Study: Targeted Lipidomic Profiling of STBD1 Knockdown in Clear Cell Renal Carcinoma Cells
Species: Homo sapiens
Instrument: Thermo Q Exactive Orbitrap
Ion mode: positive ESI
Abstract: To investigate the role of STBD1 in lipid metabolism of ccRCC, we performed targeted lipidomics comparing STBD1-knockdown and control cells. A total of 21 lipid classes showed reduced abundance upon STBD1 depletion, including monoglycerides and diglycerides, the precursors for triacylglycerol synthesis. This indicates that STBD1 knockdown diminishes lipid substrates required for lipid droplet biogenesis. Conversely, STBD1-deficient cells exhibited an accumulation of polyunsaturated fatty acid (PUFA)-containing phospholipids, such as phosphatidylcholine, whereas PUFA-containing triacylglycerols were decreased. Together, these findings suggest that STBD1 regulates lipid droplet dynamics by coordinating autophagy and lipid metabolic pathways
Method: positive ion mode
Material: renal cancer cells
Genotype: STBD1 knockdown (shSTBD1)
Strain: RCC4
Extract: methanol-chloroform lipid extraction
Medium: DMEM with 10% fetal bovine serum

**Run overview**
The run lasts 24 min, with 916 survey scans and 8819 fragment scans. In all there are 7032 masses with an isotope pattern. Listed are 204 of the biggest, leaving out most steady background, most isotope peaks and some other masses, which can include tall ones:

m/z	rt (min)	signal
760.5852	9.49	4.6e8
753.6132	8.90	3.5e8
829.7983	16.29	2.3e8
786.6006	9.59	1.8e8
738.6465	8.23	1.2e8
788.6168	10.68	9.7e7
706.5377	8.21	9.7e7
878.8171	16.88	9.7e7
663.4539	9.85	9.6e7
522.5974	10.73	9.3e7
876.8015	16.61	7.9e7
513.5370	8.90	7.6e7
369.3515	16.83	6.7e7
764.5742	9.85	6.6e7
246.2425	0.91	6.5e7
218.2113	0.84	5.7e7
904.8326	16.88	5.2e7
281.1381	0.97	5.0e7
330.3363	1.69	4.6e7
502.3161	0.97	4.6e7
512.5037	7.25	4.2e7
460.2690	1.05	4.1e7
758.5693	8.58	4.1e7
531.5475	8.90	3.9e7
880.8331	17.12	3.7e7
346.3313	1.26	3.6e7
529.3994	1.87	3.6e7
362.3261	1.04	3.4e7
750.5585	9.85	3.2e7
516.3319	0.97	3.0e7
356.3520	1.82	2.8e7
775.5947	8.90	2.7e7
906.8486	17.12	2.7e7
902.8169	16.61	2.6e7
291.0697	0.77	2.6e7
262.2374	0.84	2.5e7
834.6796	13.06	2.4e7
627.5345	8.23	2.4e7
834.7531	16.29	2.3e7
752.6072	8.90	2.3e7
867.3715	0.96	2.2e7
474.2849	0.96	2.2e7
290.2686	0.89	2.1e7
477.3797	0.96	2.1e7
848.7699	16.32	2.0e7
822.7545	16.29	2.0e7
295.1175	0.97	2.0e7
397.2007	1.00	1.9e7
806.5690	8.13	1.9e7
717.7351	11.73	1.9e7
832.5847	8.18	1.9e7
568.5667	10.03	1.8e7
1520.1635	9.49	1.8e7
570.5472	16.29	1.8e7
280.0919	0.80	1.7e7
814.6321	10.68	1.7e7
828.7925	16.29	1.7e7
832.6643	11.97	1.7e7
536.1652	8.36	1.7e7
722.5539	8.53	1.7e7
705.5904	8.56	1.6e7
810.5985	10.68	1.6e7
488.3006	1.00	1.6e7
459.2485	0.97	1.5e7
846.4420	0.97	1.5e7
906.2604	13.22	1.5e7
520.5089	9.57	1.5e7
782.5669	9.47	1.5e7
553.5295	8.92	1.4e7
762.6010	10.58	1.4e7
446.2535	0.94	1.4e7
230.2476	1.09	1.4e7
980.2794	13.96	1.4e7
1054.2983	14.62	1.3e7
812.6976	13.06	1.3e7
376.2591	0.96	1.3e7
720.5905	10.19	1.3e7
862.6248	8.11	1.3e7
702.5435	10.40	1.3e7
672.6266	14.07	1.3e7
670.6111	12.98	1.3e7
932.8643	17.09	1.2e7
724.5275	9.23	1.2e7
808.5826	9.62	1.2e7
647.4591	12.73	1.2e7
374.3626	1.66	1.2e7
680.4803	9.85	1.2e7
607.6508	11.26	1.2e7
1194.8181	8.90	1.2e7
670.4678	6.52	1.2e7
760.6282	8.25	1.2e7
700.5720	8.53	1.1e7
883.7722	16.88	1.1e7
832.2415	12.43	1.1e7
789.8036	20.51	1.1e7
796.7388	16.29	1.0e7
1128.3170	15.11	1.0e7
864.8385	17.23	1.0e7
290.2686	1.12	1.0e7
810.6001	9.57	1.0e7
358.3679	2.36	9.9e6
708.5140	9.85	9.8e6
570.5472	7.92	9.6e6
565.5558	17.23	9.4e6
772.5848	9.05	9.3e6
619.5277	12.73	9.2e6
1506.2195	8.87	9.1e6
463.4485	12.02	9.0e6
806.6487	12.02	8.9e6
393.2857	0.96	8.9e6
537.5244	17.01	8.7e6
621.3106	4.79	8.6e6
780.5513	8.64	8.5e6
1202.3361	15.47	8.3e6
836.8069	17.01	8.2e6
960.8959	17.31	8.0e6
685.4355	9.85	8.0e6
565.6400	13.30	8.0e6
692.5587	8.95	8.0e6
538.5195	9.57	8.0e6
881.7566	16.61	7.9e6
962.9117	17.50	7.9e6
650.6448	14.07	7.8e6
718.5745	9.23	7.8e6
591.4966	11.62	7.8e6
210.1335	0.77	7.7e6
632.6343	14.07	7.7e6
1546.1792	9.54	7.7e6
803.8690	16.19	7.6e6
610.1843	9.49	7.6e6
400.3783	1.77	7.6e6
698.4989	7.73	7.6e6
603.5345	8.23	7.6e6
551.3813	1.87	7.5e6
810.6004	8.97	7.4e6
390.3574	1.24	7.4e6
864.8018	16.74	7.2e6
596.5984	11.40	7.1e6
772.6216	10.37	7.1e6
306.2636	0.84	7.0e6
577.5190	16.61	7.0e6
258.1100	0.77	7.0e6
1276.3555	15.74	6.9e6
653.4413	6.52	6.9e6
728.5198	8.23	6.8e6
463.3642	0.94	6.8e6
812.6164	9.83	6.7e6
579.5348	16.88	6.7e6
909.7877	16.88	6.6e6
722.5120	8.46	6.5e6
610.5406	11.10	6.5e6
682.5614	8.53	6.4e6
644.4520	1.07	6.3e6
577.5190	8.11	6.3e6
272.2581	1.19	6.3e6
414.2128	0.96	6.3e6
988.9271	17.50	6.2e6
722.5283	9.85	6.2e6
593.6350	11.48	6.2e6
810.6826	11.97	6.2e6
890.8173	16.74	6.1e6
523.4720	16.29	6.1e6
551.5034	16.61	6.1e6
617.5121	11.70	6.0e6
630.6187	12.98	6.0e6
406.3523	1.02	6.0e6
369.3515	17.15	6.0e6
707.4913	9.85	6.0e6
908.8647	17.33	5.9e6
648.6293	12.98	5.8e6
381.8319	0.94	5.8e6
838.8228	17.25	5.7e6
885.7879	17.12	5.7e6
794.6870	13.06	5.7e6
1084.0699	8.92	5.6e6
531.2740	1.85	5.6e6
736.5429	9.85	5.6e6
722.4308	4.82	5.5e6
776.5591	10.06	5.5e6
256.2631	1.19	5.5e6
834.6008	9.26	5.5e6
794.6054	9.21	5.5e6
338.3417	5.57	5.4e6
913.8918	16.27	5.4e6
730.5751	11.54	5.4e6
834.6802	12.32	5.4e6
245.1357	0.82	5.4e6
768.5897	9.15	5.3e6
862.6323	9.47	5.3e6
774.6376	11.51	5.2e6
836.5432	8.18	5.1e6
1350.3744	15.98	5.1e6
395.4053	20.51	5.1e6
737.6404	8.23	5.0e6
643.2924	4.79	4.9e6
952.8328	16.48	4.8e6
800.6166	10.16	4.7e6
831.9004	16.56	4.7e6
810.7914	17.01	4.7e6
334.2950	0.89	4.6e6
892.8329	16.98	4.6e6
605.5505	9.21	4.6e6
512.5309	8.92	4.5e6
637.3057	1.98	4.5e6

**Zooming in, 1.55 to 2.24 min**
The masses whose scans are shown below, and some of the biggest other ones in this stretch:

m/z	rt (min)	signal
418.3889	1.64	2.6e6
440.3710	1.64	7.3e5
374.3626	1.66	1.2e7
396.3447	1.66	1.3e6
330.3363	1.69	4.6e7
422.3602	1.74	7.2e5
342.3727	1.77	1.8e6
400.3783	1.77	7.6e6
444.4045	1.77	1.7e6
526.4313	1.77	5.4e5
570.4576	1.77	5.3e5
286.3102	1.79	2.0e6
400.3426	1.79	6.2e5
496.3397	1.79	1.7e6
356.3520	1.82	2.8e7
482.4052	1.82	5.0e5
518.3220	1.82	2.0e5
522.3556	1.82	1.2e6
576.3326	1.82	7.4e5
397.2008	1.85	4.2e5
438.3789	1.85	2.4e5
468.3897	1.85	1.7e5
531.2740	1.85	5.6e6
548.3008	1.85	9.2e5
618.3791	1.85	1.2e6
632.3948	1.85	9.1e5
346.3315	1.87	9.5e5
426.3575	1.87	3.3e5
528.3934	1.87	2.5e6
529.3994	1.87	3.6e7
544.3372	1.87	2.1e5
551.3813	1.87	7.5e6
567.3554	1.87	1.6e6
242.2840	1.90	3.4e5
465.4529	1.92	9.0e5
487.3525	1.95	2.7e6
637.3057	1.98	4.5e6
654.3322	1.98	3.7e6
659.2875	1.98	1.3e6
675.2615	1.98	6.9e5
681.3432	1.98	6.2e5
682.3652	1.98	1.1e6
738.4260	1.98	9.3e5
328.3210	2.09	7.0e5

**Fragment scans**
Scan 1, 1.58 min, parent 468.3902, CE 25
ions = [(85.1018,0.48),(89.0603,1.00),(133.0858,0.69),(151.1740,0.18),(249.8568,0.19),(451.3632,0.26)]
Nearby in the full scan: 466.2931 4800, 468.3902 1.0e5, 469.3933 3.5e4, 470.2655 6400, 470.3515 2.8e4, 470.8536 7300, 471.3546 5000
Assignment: Ion C24H54NO7+, likely [M+NH4]+ of C24H50O7; structure open.
Chance of each structure for C24H50O7 [M+NH4]+: Hexaethylene glycol monododecyl ether, CCCCCCCCCCCCOCCOCCOCCOCCOCCOCCO (50%) | something else (50%)
Peaks: 85.1018: C6H13+

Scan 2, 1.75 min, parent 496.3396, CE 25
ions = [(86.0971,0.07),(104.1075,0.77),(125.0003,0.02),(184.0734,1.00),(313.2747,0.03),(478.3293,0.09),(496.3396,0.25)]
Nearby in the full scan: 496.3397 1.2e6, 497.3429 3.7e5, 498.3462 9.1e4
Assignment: Fragments are those of a lysophosphatidylcholine. Mass fits LPC 16:0, C24H50NO7P, as [M+H]+.
Peaks: 496.3396: C24H51NO7P+ (precursor) | 184.0734: C5H15NO4P+ | 104.1075: C5H14NO+ | 86.0971: C5H12N+

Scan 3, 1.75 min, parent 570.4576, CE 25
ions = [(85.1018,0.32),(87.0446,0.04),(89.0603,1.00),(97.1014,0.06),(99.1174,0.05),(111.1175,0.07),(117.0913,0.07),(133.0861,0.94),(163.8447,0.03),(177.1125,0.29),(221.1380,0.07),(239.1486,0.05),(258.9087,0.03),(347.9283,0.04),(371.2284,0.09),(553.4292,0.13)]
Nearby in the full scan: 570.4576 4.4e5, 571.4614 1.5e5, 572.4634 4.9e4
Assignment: Ion C29H64NO9+, likely [M+NH4]+ of C29H60O9; structure open.
Chance of each structure for C29H60O9 [M+NH4]+: CCCCCCCCCCCC(C)OCCOCCOCCOCCOCCOCCOCCOCCO (26%) | CCCCCCCCCCCCCOCCOCCOCCOCCOCCOCCOCCOCCO (14%) | CCCCCCCCCCC(CC)OCCOCCOCCOCCOCCOCCOCCOCCO (in silico) (4%) | CCCCCCC(CCCCCC)OCCOCCOCCOCCOCCOCCOCCOCCO (in silico) (3%) | something else (53%)
Peaks: 371.2284: C16H35O9+ | 177.1125: C8H17O4+ | 133.0861: C6H13O3+ | 117.0913: C6H13O2+ | 111.1175: C8H15+ | 99.1174: C7H15+ | 97.1014: C7H13+ | 89.0603: C4H9O2+ | 85.1018: C6H13+

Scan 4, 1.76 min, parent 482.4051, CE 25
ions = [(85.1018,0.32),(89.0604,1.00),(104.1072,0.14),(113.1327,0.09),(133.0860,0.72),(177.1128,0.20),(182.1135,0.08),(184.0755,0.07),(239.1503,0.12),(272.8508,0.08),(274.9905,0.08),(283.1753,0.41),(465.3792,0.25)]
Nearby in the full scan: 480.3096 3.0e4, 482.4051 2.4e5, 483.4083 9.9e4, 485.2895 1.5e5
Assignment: Ion C25H56NO7+, likely [M+NH4]+ of C25H52O7; structure open. Likely class: Organooxygen compounds.
Peaks: 239.1503: C10H23O6+ | 113.1327: C8H17+ | 85.1018: C6H13+

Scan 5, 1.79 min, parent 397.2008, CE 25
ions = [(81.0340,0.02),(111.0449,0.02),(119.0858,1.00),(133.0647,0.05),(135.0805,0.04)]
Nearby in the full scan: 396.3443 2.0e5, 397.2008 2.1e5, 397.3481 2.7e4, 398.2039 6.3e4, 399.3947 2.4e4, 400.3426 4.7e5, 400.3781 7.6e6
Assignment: Ion formula C24H29O5+; adduct and structure open.
Chance of each structure for C24H30O6 [M+H-H2O]+: Dimethyldibenzylidene sorbitol, Cc1ccc(C2OC3COC(c4ccc(C)c(C)c4)OC3C(C(O)CO)O2)cc1C (21%) | Cc1ccc(C)c(C2OC3COC(c4cc(C)ccc4C)OC3C(C(O)CO)O2)c1 (7%) | something else (72%)
Peaks: 135.0805: C9H11O+ | 133.0647: C9H9O+ | 119.0858: C9H11+

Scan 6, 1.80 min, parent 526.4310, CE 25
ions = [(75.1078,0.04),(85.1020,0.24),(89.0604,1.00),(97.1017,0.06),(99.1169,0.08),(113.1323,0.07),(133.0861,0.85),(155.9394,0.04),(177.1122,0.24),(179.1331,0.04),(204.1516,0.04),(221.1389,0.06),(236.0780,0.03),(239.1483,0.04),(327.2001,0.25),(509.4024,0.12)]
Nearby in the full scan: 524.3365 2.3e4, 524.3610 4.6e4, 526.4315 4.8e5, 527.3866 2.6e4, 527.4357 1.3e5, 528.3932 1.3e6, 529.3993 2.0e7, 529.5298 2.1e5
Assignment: Ion C27H60NO8+, likely [M+NH4]+ of C27H56O8; structure open. Likely class: Organooxygen compounds.
Chance of each structure for C27H56O8 [M+NH4]+: CCCCCCCCCCCCCOCCOCCOCCOCCOCCOCCOCCO (19%) | CCCCCCCCCCCC(C)OCCOCCOCCOCCOCCOCCOCCO (in silico) (10%) | something else (71%)
Peaks: 113.1323: C8H17+ | 99.1169: C7H15+ | 97.1017: C7H13+ | 85.1020: C6H13+

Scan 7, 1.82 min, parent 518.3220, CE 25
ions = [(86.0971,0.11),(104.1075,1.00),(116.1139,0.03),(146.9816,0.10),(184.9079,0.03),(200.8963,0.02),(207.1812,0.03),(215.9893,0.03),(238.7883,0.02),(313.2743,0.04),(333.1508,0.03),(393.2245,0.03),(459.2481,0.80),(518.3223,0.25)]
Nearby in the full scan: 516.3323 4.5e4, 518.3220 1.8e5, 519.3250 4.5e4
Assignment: Appears at about the same time as scan 2, and together they fit one molecule, C24H50NO7P, as [M+H]+ there and [M+Na]+ here. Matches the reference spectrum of LPC 16:0: C24H50NO7P, ion [M+Na]+.
Peaks: 518.3223: C24H50NNaO7P+ (precursor) | 313.2743: C19H37O3+ | 146.9816: C2H5NaO4P+ | 104.1075: C5H14NO+ | 86.0971: C5H12N+

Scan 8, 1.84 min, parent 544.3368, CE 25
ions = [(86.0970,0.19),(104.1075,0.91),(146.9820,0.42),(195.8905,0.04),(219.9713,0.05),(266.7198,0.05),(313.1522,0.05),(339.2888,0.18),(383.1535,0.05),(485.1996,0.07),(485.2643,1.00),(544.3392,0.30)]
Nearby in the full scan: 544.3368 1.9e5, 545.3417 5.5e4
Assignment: Lipid LPC 18:1 (C26H52NO7P, [M+Na]+), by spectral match.
Peaks: 544.3392: C26H52NNaO7P+ (precursor) | 339.2888: C19H40NaO3+ | 146.9820: C2H5NaO4P+ | 104.1075: C5H14NO+ | 86.0970: C5H12N+

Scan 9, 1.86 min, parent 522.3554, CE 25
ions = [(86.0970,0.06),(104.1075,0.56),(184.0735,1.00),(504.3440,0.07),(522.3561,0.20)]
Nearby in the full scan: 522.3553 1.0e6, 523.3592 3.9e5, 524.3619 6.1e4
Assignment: Elutes with scan 8, and the two masses fit one molecule, C26H52NO7P, as [M+Na]+ there and [M+H]+ here. Level 3: LPC 18:1 | C26H52NO7P | [M+H]+.
Peaks: 522.3561: C26H53NO7P+ (precursor) | 184.0735: C5H15NO4P+ | 104.1075: C5H14NO+ | 86.0970: C5H12N+

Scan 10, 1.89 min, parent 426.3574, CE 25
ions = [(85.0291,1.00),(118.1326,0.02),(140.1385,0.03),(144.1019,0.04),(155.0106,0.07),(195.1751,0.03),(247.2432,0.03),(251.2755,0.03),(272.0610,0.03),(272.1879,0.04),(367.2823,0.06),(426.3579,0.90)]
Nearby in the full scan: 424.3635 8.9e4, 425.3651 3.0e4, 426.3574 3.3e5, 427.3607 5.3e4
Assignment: Ion formula C25H48NO4+; adduct and structure open. A better scan would help confirm this.
Peaks: 426.3579: C25H48NO4+ (precursor) | 144.1019: C7H14NO2+ | 85.0291: C4H5O2+

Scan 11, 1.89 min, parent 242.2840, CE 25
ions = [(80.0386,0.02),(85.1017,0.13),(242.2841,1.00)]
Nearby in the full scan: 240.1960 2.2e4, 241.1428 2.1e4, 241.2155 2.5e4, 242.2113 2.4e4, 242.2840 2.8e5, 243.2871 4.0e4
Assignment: Ion formula C16H36N+; adduct and structure open. Likely class: Organonitrogen compounds. A better scan would help confirm this.
Peaks: 242.2841: C16H36N+ (precursor) | 85.1017: C6H13+

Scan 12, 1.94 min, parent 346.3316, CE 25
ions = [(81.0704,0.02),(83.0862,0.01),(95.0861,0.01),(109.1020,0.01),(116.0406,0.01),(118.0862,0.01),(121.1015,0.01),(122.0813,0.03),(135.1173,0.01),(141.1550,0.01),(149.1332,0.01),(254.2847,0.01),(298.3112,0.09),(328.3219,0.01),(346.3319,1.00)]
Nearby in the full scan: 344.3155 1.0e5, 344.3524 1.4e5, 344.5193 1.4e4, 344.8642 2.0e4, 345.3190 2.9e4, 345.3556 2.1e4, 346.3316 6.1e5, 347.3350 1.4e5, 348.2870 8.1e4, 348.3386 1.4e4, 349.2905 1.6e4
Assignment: Ion formula C20H44NO3+; adduct and structure open.
Peaks: 346.3319: C20H44NO3+ (precursor) | 328.3219: C20H42NO2+ (loss of H2O) | 298.3112: C19H40NO+ (loss of CH4O2) | 254.2847: C17H36N+ (loss of C3H8O3) | 149.1332: C11H17+ | 135.1173: C10H15+ | 122.0813: C4H12NO3+ | 121.1015: C9H13+ | 118.0862: C5H12NO2+ | 109.1020: C8H13+ | 95.0861: C7H11+ | 83.0862: C6H11+ | 81.0704: C6H9+

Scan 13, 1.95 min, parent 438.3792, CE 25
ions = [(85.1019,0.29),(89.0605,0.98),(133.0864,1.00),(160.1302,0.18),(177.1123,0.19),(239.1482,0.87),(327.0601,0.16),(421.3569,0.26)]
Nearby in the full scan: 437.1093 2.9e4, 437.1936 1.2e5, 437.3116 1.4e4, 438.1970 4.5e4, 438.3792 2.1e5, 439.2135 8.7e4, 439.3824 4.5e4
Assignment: Ion C23H52NO6+, likely [M+NH4]+ of C23H48O6; structure open.
Peaks: 85.1019: C6H13+

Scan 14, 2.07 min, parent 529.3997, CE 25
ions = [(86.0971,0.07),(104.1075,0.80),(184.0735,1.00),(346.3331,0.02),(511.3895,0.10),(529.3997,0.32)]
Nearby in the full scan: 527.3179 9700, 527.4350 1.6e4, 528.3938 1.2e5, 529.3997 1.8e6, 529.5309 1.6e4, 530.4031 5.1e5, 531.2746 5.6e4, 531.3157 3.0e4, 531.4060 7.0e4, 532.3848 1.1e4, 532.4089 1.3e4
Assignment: Formula only (level 4): ion C32H53N2O4+; adduct uncertain.
Peaks: 529.3997: C32H53N2O4+ (precursor) | 104.1075: C5H14NO+ | 86.0971: C5H12N+

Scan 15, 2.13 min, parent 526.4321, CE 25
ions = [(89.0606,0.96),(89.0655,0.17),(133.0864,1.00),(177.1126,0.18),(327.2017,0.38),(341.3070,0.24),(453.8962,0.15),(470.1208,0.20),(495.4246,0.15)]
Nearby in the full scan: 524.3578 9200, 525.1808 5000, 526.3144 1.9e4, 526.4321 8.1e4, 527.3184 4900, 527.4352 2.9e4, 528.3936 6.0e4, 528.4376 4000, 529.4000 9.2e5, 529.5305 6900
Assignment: Ion C27H60NO8+, likely [M+NH4]+ of C27H56O8; structure open.
Chance of each structure for C27H56O8 [M+NH4]+: CCCCCCCCCCCCCOCCOCCOCCOCCOCCOCCOCCO (19%) | CCCCCCCCCCCC(C)OCCOCCOCCOCCOCCOCCOCCO (in silico) (10%) | something else (71%)

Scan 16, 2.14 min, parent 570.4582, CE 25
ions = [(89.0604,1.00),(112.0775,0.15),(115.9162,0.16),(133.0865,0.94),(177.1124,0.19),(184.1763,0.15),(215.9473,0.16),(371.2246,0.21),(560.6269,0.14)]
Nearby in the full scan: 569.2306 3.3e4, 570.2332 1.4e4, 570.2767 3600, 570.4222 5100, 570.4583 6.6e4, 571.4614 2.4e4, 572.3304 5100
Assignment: Ion C29H64NO9+, likely [M+NH4]+ of C29H60O9; structure open.
Chance of each structure for C29H60O9 [M+NH4]+: CCCCCCCCCCCC(C)OCCOCCOCCOCCOCCOCCOCCOCCO (26%) | CCCCCCCCCCCCCOCCOCCOCCOCCOCCOCCOCCOCCO (14%) | CCCCCCCCCCC(CC)OCCOCCOCCOCCOCCOCCOCCOCCO (in silico) (4%) | CCCCCCC(CCCCCC)OCCOCCOCCOCCOCCOCCOCCOCCO (in silico) (3%) | something else (53%)
Peaks: 177.1124: C8H17O4+ | 133.0865: C6H13O3+ | 89.0604: C4H9O2+

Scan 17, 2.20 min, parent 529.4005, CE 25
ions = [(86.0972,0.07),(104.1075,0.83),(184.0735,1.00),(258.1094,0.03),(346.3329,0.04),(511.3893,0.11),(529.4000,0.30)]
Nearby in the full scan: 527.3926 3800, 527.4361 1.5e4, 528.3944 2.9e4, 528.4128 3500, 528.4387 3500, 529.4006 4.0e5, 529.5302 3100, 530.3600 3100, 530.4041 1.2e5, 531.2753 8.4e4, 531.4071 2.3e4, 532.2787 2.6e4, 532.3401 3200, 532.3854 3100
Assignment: Level 4: C32H53N2O4+.
Peaks: 529.4000: C32H53N2O4+ (precursor) | 104.1075: C5H14NO+ | 86.0972: C5H12N+

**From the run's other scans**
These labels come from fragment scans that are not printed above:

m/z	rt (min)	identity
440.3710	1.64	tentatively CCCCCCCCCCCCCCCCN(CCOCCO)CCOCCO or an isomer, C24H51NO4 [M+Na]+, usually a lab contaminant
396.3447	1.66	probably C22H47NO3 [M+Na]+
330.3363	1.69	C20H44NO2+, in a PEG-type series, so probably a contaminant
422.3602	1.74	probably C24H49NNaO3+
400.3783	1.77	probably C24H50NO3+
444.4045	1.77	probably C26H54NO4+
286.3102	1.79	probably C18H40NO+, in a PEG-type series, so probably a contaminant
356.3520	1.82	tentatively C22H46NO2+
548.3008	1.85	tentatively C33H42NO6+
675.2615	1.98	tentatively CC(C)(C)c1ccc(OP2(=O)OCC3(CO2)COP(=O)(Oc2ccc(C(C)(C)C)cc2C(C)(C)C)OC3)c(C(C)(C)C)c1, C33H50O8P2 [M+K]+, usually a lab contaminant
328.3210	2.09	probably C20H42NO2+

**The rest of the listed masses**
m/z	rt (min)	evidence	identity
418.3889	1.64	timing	probably [M+H]+ of the molecule that gives 440.3710 (tentatively CCCCCCCCCCCCCCCCN(CCOCCO)CCOCCO or an isomer), usually a lab contaminant
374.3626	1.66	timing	probably [M+H]+ of the molecule that gives 396.3447 (C22H47NO3)
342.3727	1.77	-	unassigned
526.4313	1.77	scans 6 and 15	probably C27H56O8 [M+NH4]+
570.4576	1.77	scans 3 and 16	probably C29H60O9 [M+NH4]+
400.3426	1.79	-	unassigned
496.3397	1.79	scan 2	LPC 16:0, C24H50NO7P [M+H]+
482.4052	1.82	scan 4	probably C25H52O7 [M+NH4]+
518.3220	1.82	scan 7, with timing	probably [M+Na]+ of the molecule that gives 496.3397 (LPC 16:0)
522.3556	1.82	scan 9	LPC 18:1, C26H52NO7P [M+H]+
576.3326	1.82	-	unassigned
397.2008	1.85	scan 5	C24H29O5+
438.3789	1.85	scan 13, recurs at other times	probably C23H48O6 [M+NH4]+ (perhaps background, or a peak's tail)
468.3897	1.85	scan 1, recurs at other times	probably C24H50O7 [M+NH4]+ (perhaps background, or a peak's tail)
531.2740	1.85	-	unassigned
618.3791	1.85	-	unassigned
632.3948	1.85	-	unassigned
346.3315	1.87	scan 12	C20H44NO3+
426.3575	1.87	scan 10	probably C25H48NO4+
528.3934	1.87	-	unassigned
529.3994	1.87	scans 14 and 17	C32H53N2O4+, which with 551.3813 and 567.3554 fits [M+H]+ of C32H52N2O4
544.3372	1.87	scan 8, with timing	probably [M+Na]+ of the molecule that gives 522.3556 (LPC 18:1)
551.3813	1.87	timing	probably [M+Na]+ of the molecule that gives 529.3994 (C32H52N2O4)
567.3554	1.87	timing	probably [M+K]+ of the molecule that gives 529.3994 (C32H52N2O4)
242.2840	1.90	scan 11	probably C16H36N+, in a PEG-type series, so probably a contaminant
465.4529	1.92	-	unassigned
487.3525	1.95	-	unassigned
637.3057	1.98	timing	probably [M+H]+ of the molecule that gives 675.2615 (C33H50O8P2), usually a lab contaminant
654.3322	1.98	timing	probably [M+NH4]+ of the molecule that gives 675.2615 (C33H50O8P2), usually a lab contaminant
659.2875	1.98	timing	probably [M+Na]+ of the molecule that gives 675.2615 (C33H50O8P2), usually a lab contaminant
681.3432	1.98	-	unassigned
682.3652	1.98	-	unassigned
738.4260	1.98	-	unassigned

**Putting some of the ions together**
- At 1.64 min, 2 masses probably come from one molecule, tentatively CCCCCCCCCCCCCCCCN(CCOCCO)CCOCCO or an isomer (C24H51NO4), usually a lab contaminant: 440.3710 [M+Na]+ and 418.3889 [M+H]+.
- At 1.66 min, 2 masses probably come from one molecule, C22H47NO3: 396.3447 [M+Na]+ and 374.3626 [M+H]+.
- At 1.79 min, 2 masses probably come from one molecule, LPC 16:0 (C24H50NO7P): 496.3397 [M+H]+ and 518.3220 [M+Na]+.
- At 1.82 min, 2 masses probably come from one molecule, LPC 18:1 (C26H52NO7P): 522.3556 [M+H]+ and 544.3372 [M+Na]+.
- At 1.87 min, 3 masses probably come from one molecule, C32H52N2O4: 529.3994 [M+H]+, 551.3813 [M+Na]+ and 567.3554 [M+K]+.
- At 1.98 min, 4 masses probably come from one molecule, tentatively CC(C)(C)c1ccc(OP2(=O)OCC3(CO2)COP(=O)(Oc2ccc(C(C)(C)C)cc2C(C)(C)C)OC3)c(C(C)(C)C)c1 (C33H50O8P2), usually a lab contaminant: 675.2615 [M+K]+, 637.3057 [M+H]+, 659.2875 [M+Na]+ and 654.3322 [M+NH4]+.